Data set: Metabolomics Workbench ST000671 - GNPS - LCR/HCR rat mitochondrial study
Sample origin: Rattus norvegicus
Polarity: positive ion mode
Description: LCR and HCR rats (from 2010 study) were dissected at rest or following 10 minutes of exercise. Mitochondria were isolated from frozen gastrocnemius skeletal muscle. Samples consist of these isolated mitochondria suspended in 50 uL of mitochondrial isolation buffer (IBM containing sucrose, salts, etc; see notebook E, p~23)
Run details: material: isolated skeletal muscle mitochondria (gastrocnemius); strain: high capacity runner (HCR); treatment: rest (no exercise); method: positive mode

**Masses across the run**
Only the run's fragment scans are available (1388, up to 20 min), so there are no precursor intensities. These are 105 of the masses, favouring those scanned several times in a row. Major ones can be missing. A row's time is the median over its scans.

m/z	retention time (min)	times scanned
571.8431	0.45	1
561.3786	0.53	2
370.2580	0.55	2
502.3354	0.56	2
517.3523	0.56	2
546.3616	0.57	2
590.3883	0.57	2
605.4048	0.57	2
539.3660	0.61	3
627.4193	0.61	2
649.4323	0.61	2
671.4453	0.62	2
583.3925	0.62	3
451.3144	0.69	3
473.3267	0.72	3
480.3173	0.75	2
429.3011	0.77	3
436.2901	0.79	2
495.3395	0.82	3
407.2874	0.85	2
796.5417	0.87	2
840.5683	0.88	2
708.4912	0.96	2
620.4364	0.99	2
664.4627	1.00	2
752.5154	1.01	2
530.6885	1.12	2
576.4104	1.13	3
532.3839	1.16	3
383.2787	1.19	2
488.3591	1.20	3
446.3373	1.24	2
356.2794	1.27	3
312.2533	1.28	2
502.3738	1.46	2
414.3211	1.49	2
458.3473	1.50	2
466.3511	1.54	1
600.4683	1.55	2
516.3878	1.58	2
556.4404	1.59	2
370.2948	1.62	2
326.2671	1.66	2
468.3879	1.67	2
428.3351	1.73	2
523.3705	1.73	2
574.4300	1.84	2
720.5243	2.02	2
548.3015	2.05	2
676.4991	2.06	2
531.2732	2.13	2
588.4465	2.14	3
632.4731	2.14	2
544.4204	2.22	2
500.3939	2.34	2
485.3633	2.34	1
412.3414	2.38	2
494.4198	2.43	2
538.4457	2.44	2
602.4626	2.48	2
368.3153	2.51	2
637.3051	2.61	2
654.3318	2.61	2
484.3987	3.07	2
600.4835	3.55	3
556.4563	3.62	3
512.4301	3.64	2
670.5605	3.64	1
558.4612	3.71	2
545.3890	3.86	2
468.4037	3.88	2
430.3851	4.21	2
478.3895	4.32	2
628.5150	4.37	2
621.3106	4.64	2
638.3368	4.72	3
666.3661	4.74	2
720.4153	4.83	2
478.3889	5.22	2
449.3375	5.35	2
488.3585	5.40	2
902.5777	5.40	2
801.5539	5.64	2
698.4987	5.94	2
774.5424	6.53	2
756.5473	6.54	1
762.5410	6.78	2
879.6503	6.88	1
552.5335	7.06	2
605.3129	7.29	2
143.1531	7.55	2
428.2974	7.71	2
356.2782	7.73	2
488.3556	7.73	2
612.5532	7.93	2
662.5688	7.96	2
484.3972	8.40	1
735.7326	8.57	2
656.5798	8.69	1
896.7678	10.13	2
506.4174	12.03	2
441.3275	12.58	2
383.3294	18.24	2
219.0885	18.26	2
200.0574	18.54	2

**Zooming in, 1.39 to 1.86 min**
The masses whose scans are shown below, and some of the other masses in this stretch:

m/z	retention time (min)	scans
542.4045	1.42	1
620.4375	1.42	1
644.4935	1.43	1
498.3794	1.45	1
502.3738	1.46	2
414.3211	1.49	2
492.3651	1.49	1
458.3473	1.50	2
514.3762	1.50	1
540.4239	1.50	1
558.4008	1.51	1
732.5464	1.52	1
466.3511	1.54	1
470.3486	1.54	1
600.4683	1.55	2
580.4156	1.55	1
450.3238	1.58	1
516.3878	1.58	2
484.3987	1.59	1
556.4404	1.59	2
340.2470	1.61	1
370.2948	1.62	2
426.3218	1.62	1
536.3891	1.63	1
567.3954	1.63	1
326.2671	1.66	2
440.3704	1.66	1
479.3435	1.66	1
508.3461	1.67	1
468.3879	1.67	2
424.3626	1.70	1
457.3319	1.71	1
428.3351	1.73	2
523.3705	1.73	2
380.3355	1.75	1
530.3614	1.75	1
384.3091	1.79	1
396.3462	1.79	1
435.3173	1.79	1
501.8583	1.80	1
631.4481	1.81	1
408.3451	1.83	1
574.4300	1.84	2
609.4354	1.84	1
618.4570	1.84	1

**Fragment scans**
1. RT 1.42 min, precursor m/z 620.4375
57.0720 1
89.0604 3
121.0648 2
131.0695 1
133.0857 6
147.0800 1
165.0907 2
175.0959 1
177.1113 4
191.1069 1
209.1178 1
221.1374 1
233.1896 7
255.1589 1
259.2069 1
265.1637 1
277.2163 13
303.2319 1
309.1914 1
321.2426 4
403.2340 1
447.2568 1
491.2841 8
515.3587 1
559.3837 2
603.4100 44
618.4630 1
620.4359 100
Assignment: [M+NH4]+ of C32H58O10; best candidate, uncertain: Igepal CA, CC(C)(C)CC(C)(C)c1ccc(OCCOCCOCCOCCOCCOCCOCCOCCOCCO)cc1. Likely class: Benzene and substituted derivatives.
Possible structures for C32H58O10 [M+NH4]+ (probability):
- Igepal CA, CC(C)(C)CC(C)(C)c1ccc(OCCOCCOCCOCCOCCOCCOCCOCCOCCO)cc1 (57%)
- CCCCCCCCc1ccc(OCCOCCOCCOCCOCCOCCOCCOCCOCCO)cc1 (13%)
- other (30%)
Peaks:
- 89.0604: C4H9O2+
- 133.0857: C6H13O3+
- 165.0907: C10H13O2+
- 177.1113: C8H17O4+
- 233.1896: C16H25O+
- 277.2163: C18H29O2+
- 321.2426: C20H33O3+
- 491.2841: C24H43O10+
- 603.4100: C32H59O10+ (loss of NH3)
- 620.4359: precursor

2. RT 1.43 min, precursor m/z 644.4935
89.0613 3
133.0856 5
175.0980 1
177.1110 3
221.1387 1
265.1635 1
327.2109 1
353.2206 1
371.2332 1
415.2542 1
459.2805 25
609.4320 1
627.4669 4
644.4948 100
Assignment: [M+NH4]+ of C32H66O11; a weak lead is CCCCCCCCCCCCOCCOCCOCCOCCOCCOCCOCCOCCOCCOCCO or something close to it. Likely class: Organooxygen compounds.
Possible structures for C32H66O11 [M+NH4]+ (probability):
- CCCCCCCCCCCCOCCOCCOCCOCCOCCOCCOCCOCCOCCOCCO (35%)
- CCCCCCCCCCC(C)OCCOCCOCCOCCOCCOCCOCCOCCOCCOCCO (in silico) (3%)
- other (62%)
Peaks:
- 133.0856: C6H13O3+
- 177.1110: C8H17O4+
- 221.1387: C10H21O5+
- 265.1635: C12H25O6+
- 459.2805: C20H43O11+
- 627.4669: C32H67O11+ (loss of NH3)
- 644.4948: precursor

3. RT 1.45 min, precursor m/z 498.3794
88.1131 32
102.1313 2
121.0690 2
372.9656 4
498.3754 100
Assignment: Tentative composition C28H52NO6+. This ion alone may not settle the call.
Peaks:
- 88.1131: C5H14N+
- 498.3754: precursor

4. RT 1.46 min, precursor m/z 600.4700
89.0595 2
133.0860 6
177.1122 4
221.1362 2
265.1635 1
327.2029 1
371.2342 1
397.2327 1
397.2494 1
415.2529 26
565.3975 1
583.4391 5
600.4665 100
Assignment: Likely Polidocanol, CCCCCCCCCCCCOCCOCCOCCOCCOCCOCCOCCOCCOCCO or a close isomer (C30H62O10, [M+NH4]+).
Peaks:
- 89.0595: C4H9O2+
- 133.0860: C6H13O3+
- 177.1122: C8H17O4+
- 415.2529: C18H39O10+
- 583.4391: C30H63O10+ (loss of NH3)
- 600.4665: precursor

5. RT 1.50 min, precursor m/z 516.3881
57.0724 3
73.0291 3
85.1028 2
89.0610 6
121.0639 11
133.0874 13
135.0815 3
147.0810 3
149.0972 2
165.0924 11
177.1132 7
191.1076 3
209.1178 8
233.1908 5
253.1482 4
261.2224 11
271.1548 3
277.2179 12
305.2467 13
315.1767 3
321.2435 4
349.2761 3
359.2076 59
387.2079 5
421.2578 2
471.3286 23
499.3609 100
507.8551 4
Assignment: Ion C28H54NO7+, likely [M+NH4]+ of C28H50O7; structure open.
Possible structures for C28H50O7 [M+NH4]+ (probability):
- CCCCCCCCCCc1ccc(OCCOCCOCCOCCOCCOCCO)cc1 (8%)
- CCCCCCCC(C)(C)c1ccc(OCCOCCOCCOCCOCCOCCO)cc1 (in silico) (3%)
- other (89%)
Peaks:
- 121.0639: C8H9O+
- 209.1178: C12H17O3+
- 233.1908: C16H25O+
- 261.2224: C18H29O+
- 277.2179: C18H29O2+
- 359.2076: C18H31O7+
- 471.3286: C26H47O7+ (loss of C2H7N)
- 499.3609: C28H51O7+ (loss of NH3)

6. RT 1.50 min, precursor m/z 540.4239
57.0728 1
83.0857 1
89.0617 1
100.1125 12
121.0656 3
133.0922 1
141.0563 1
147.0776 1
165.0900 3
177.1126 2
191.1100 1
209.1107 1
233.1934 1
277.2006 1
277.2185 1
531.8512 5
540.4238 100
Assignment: By mass alone: 121.0656 C8H9O+, 100.1125 C6H14N+, 83.0857 C6H11+. No confident formula. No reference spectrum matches.

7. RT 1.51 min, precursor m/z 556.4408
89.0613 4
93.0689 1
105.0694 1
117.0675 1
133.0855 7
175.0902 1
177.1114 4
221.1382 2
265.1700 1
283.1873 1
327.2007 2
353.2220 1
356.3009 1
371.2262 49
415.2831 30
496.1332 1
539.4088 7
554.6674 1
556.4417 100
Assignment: [M+NH4]+ of C28H58O9; a weak lead is Octaethylene glycol monododecyl ether, CCCCCCCCCCCCOCCOCCOCCOCCOCCOCCOCCOCCO or something close to it.
Peaks:
- 133.0855: C6H13O3+
- 177.1114: C8H17O4+
- 221.1382: C10H21O5+
- 327.2007: C14H31O8+
- 371.2262: C16H35O9+
- 556.4417: precursor

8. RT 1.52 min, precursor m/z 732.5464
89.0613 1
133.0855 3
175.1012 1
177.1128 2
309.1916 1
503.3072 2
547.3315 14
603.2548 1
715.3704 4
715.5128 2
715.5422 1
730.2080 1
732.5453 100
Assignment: Ion C36H78NO13+, likely [M+NH4]+ of C36H74O13; structure open. Likely class: Organooxygen compounds.
Possible structures for C36H74O13 [M+NH4]+ (probability):
- CCCCCCCCCCCCOCCOCCOCCOCCOCCOCCOCCOCCOCCOCCOCCOCCO (35%)
- CCCCCCCCCCC(C)OCCOCCOCCOCCOCCOCCOCCOCCOCCOCCOCCOCCO (in silico) (4%)
- other (61%)
Peaks:
- 133.0855: C6H13O3+
- 177.1128: C8H17O4+
- 309.1916: C14H29O7+
- 503.3072: C22H47O12+
- 547.3315: C24H51O13+
- 732.5453: precursor

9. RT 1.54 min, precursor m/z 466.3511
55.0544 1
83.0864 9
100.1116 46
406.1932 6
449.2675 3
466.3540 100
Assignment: Formula candidates: C27H48NO5+, score 0.68. If right, neutral C27H47NO5, [M+H]+. Assuming C27H48NO5+: peaks explained: 100.1116 C6H14N+, 83.0864 C6H11+. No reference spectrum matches.

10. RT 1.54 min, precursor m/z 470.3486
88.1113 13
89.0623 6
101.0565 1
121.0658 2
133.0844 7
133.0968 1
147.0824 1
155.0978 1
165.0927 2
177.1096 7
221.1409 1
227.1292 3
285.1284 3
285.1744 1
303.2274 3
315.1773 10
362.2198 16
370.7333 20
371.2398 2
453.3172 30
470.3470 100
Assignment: By mass alone: 121.0658 C8H9O+, 88.1113 C5H14N+. No confident formula. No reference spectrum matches.

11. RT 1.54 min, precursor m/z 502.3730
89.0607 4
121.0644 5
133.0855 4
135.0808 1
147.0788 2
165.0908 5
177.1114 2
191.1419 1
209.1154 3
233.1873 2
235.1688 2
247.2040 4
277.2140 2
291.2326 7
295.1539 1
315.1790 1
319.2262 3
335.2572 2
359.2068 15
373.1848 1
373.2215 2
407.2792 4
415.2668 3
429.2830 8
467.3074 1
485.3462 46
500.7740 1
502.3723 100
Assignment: Ion C27H52NO7+, likely [M+NH4]+ of C27H48O7; structure open.
Possible structures for C27H48O7 [M+NH4]+ (probability):
- CCCCCCC(C)(C)c1ccc(OCCOCCOCCOCCOCCOCCO)cc1 (13%)
- CCCCCCCCCc1ccc(OCCOCCOCCOCCOCCOCCO)cc1 (12%)
- other (75%)
Peaks:
- 121.0644: C8H9O+
- 165.0908: C10H13O2+
- 209.1154: C12H17O3+
- 247.2040: C17H27O+
- 359.2068: C18H31O7+
- 407.2792: C24H39O5+
- 415.2668: C22H39O7+ (loss of C5H13N)
- 429.2830: C23H41O7+ (loss of C4H11N)
- 485.3462: C27H49O7+ (loss of NH3)
- 502.3723: precursor

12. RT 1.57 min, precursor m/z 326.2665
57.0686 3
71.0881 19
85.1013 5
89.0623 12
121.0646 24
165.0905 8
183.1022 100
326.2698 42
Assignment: Ion C19H36NO3+, likely [M+NH4]+ of C19H32O3; structure open.
Possible structures for C19H32O3 [M+NH4]+ (probability):
- 2-[2-[4-(2-methyloctan-2-yl)phenoxy]ethoxy]ethanol, CCCCCCC(C)(C)c1ccc(OCCOCCO)cc1 (13%)
- 2-[2-[4-(3,6-dimethylheptan-3-yl)phenoxy]ethoxy]ethanol, CCC(C)(CCC(C)C)c1ccc(OCCOCCO)cc1 (5%)
- 2-[2-(4-nonan-2-ylphenoxy)ethoxy]ethanol, CCCCCCCC(C)c1ccc(OCCOCCO)cc1 (4%)
- other (78%)
Peaks:
- 85.1013: C6H13+
- 121.0646: C8H9O+
- 165.0905: C10H13O2+
- 183.1022: C10H15O3+
- 326.2698: precursor

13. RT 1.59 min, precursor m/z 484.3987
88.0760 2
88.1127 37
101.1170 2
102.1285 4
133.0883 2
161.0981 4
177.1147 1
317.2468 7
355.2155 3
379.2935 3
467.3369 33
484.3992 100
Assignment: By mass alone: 102.1285 C6H16N+, 88.1127 C5H14N+, 88.0760 C4H10NO+. No confident formula. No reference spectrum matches.

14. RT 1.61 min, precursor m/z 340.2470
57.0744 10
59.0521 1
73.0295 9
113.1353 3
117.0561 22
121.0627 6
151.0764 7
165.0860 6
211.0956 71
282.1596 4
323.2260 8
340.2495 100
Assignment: Tentative composition C19H34NO4+.
Peaks:
- 73.0295: C3H5O2+
- 151.0764: C9H11O2+
- 211.0956: C11H15O4+
- 340.2495: precursor

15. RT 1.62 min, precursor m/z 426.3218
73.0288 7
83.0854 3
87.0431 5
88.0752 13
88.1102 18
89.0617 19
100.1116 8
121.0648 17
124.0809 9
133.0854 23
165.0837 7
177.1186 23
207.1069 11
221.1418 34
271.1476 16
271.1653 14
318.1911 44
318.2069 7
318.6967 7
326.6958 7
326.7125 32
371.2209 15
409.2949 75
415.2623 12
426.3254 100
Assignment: Mass differences fit NH3 to 409.2949. By mass alone: 100.1116 C6H14N+, 88.0752 C4H10NO+, 87.0431 C4H7O2+, 73.0288 C3H5O2+. No confident formula. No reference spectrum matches.

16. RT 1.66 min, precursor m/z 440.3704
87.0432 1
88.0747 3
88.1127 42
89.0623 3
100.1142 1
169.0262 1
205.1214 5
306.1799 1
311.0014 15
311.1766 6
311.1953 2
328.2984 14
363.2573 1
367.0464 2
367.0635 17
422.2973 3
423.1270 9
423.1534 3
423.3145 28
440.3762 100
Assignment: By mass alone: 88.1127 C5H14N+, 88.0747 C4H10NO+. No confident formula. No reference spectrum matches.

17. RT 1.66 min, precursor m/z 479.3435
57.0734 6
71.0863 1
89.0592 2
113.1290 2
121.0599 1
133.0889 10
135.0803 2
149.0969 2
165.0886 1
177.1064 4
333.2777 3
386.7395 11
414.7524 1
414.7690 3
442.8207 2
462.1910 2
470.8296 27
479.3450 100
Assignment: By mass alone: 149.0969 C10H13O+, 89.0592 C4H9O2+. No confident formula. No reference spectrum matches.

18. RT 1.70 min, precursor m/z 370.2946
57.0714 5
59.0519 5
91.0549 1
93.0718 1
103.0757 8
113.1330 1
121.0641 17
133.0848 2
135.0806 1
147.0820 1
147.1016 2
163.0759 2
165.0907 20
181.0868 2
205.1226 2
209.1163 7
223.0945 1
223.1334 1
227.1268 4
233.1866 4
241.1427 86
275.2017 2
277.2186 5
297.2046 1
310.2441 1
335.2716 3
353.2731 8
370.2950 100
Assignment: Likely COCCOCCOCCOc1ccc(C(C)(C)CC(C)(C)C)cc1 (C21H36O4, [M+NH4]+).
Possible structures for C21H36O4 [M+NH4]+ (probability):
- COCCOCCOCCOc1ccc(C(C)(C)CC(C)(C)C)cc1 (74%)
- other (26%)
Peaks:
- 103.0757: C5H11O2+ (*CCOCCOC)
- 121.0641: C8H9O+
- 165.0907: C10H13O2+
- 227.1268: C12H19O4+
- 241.1427: C13H21O4+ (*c1ccc(OCCOCCOCCOC)cc1)
- 370.2950: precursor

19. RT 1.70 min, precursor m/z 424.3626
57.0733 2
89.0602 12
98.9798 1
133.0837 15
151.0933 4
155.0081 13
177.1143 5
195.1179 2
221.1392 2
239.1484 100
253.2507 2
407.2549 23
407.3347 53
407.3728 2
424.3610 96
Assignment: Likely Laureth-5, CCCCCCCCCCCCOCCOCCOCCOCCOCCO or a close isomer (C22H46O6, [M+NH4]+).
Peaks:
- 239.1484: C10H23O6+
- 407.3347: C22H47O6+ (loss of NH3)
- 424.3610: precursor

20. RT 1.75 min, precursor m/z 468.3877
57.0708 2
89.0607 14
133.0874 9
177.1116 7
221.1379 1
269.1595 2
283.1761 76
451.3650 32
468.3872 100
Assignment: Ion C24H54NO7+, likely [M+NH4]+ of C24H50O7; structure open.
Possible structures for C24H50O7 [M+NH4]+ (probability):
- Hexaethylene glycol monododecyl ether, CCCCCCCCCCCCOCCOCCOCCOCCOCCOCCO (45%)
- CCCCCCCCCCC(C)OCCOCCOCCOCCOCCOCCO (in silico) (4%)
- CCCCCCCC(CCCC)OCCOCCOCCOCCOCCOCCO (3%)
- other (48%)
Peaks:
- 283.1761: C12H27O7+
- 451.3650: C24H51O7+ (loss of NH3)
- 468.3872: precursor

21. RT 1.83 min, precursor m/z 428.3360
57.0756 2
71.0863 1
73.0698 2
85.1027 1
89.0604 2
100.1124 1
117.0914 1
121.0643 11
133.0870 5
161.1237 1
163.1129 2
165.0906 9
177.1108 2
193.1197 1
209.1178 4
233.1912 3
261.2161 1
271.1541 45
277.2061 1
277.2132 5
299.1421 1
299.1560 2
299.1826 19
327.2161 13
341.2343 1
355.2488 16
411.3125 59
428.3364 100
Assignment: Tentative composition C24H46NO5+.
Peaks:
- 121.0643: C8H9O+
- 165.0906: C10H13O2+
- 209.1178: C12H17O3+
- 233.1912: C16H25O+
- 271.1541: C14H23O5+
- 299.1826: C16H27O5+
- 327.2161: C18H31O5+
- 355.2488: C20H35O5+ (loss of C4H11N)
- 411.3125: C24H43O5+ (loss of NH3)
- 428.3364: precursor

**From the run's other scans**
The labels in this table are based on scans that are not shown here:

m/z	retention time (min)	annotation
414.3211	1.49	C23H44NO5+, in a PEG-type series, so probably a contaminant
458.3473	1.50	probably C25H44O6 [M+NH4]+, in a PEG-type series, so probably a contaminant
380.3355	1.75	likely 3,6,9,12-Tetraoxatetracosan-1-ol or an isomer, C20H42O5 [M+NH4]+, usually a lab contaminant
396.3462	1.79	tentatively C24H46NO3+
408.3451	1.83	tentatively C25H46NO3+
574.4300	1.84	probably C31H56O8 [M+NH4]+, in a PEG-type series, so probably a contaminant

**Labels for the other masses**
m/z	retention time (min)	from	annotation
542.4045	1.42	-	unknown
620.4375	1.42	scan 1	tentatively Igepal CA, C32H58O10 [M+NH4]+, usually a lab contaminant
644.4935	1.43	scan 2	tentatively CCCCCCCCCCCCOCCOCCOCCOCCOCCOCCOCCOCCOCCOCCO or an isomer, C32H66O11 [M+NH4]+, usually a lab contaminant
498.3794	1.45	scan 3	tentatively C28H52NO6+
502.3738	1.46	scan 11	probably C27H48O7 [M+NH4]+, in a PEG-type series, so probably a contaminant
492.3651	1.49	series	likely a PEG-type polymer or detergent, in a series with steps of C2H4O
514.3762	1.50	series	likely a PEG-type polymer or detergent, in a series with steps of C2H4O
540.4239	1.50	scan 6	unknown
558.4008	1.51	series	likely a PEG-type polymer or detergent, in a series with steps of C2H4O
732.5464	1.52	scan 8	probably C36H74O13 [M+NH4]+, in a PEG-type series, so probably a contaminant
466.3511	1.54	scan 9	unknown
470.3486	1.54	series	likely a PEG-type polymer or detergent, in a series with steps of C2H4O
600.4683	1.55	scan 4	likely Polidocanol or an isomer, C30H62O10 [M+NH4]+, usually a lab contaminant
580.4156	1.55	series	likely a PEG-type polymer or detergent, in a series with steps of C2H4O
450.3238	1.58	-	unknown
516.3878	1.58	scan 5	probably C28H50O7 [M+NH4]+
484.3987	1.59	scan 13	unknown
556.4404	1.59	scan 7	tentatively Octaethylene glycol monododecyl ether or an isomer, C28H58O9 [M+NH4]+, usually a lab contaminant
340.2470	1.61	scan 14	tentatively C19H34NO4+, in a PEG-type series, so probably a contaminant
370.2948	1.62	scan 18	likely COCCOCCOCCOc1ccc(C(C)(C)CC(C)(C)C)cc1, C21H36O4 [M+NH4]+, usually a lab contaminant
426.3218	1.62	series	likely a PEG-type polymer or detergent, in a series with steps of C2H4O
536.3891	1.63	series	likely a PEG-type polymer or detergent, in a series with steps of C2H4O
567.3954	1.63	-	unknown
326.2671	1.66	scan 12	probably C19H32O3 [M+NH4]+, in a PEG-type series, so probably a contaminant
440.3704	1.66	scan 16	unknown
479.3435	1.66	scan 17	unknown
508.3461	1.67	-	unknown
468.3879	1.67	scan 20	probably C24H50O7 [M+NH4]+, in a PEG-type series, so probably a contaminant
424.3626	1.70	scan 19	likely Laureth-5 or an isomer, C22H46O6 [M+NH4]+, usually a lab contaminant
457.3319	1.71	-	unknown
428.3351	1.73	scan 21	tentatively C24H46NO5+
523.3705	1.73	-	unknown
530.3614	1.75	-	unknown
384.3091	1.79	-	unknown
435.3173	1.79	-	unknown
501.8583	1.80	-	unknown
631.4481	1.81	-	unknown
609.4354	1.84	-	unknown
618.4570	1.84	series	likely a PEG-type polymer or detergent, in a series with steps of C2H4O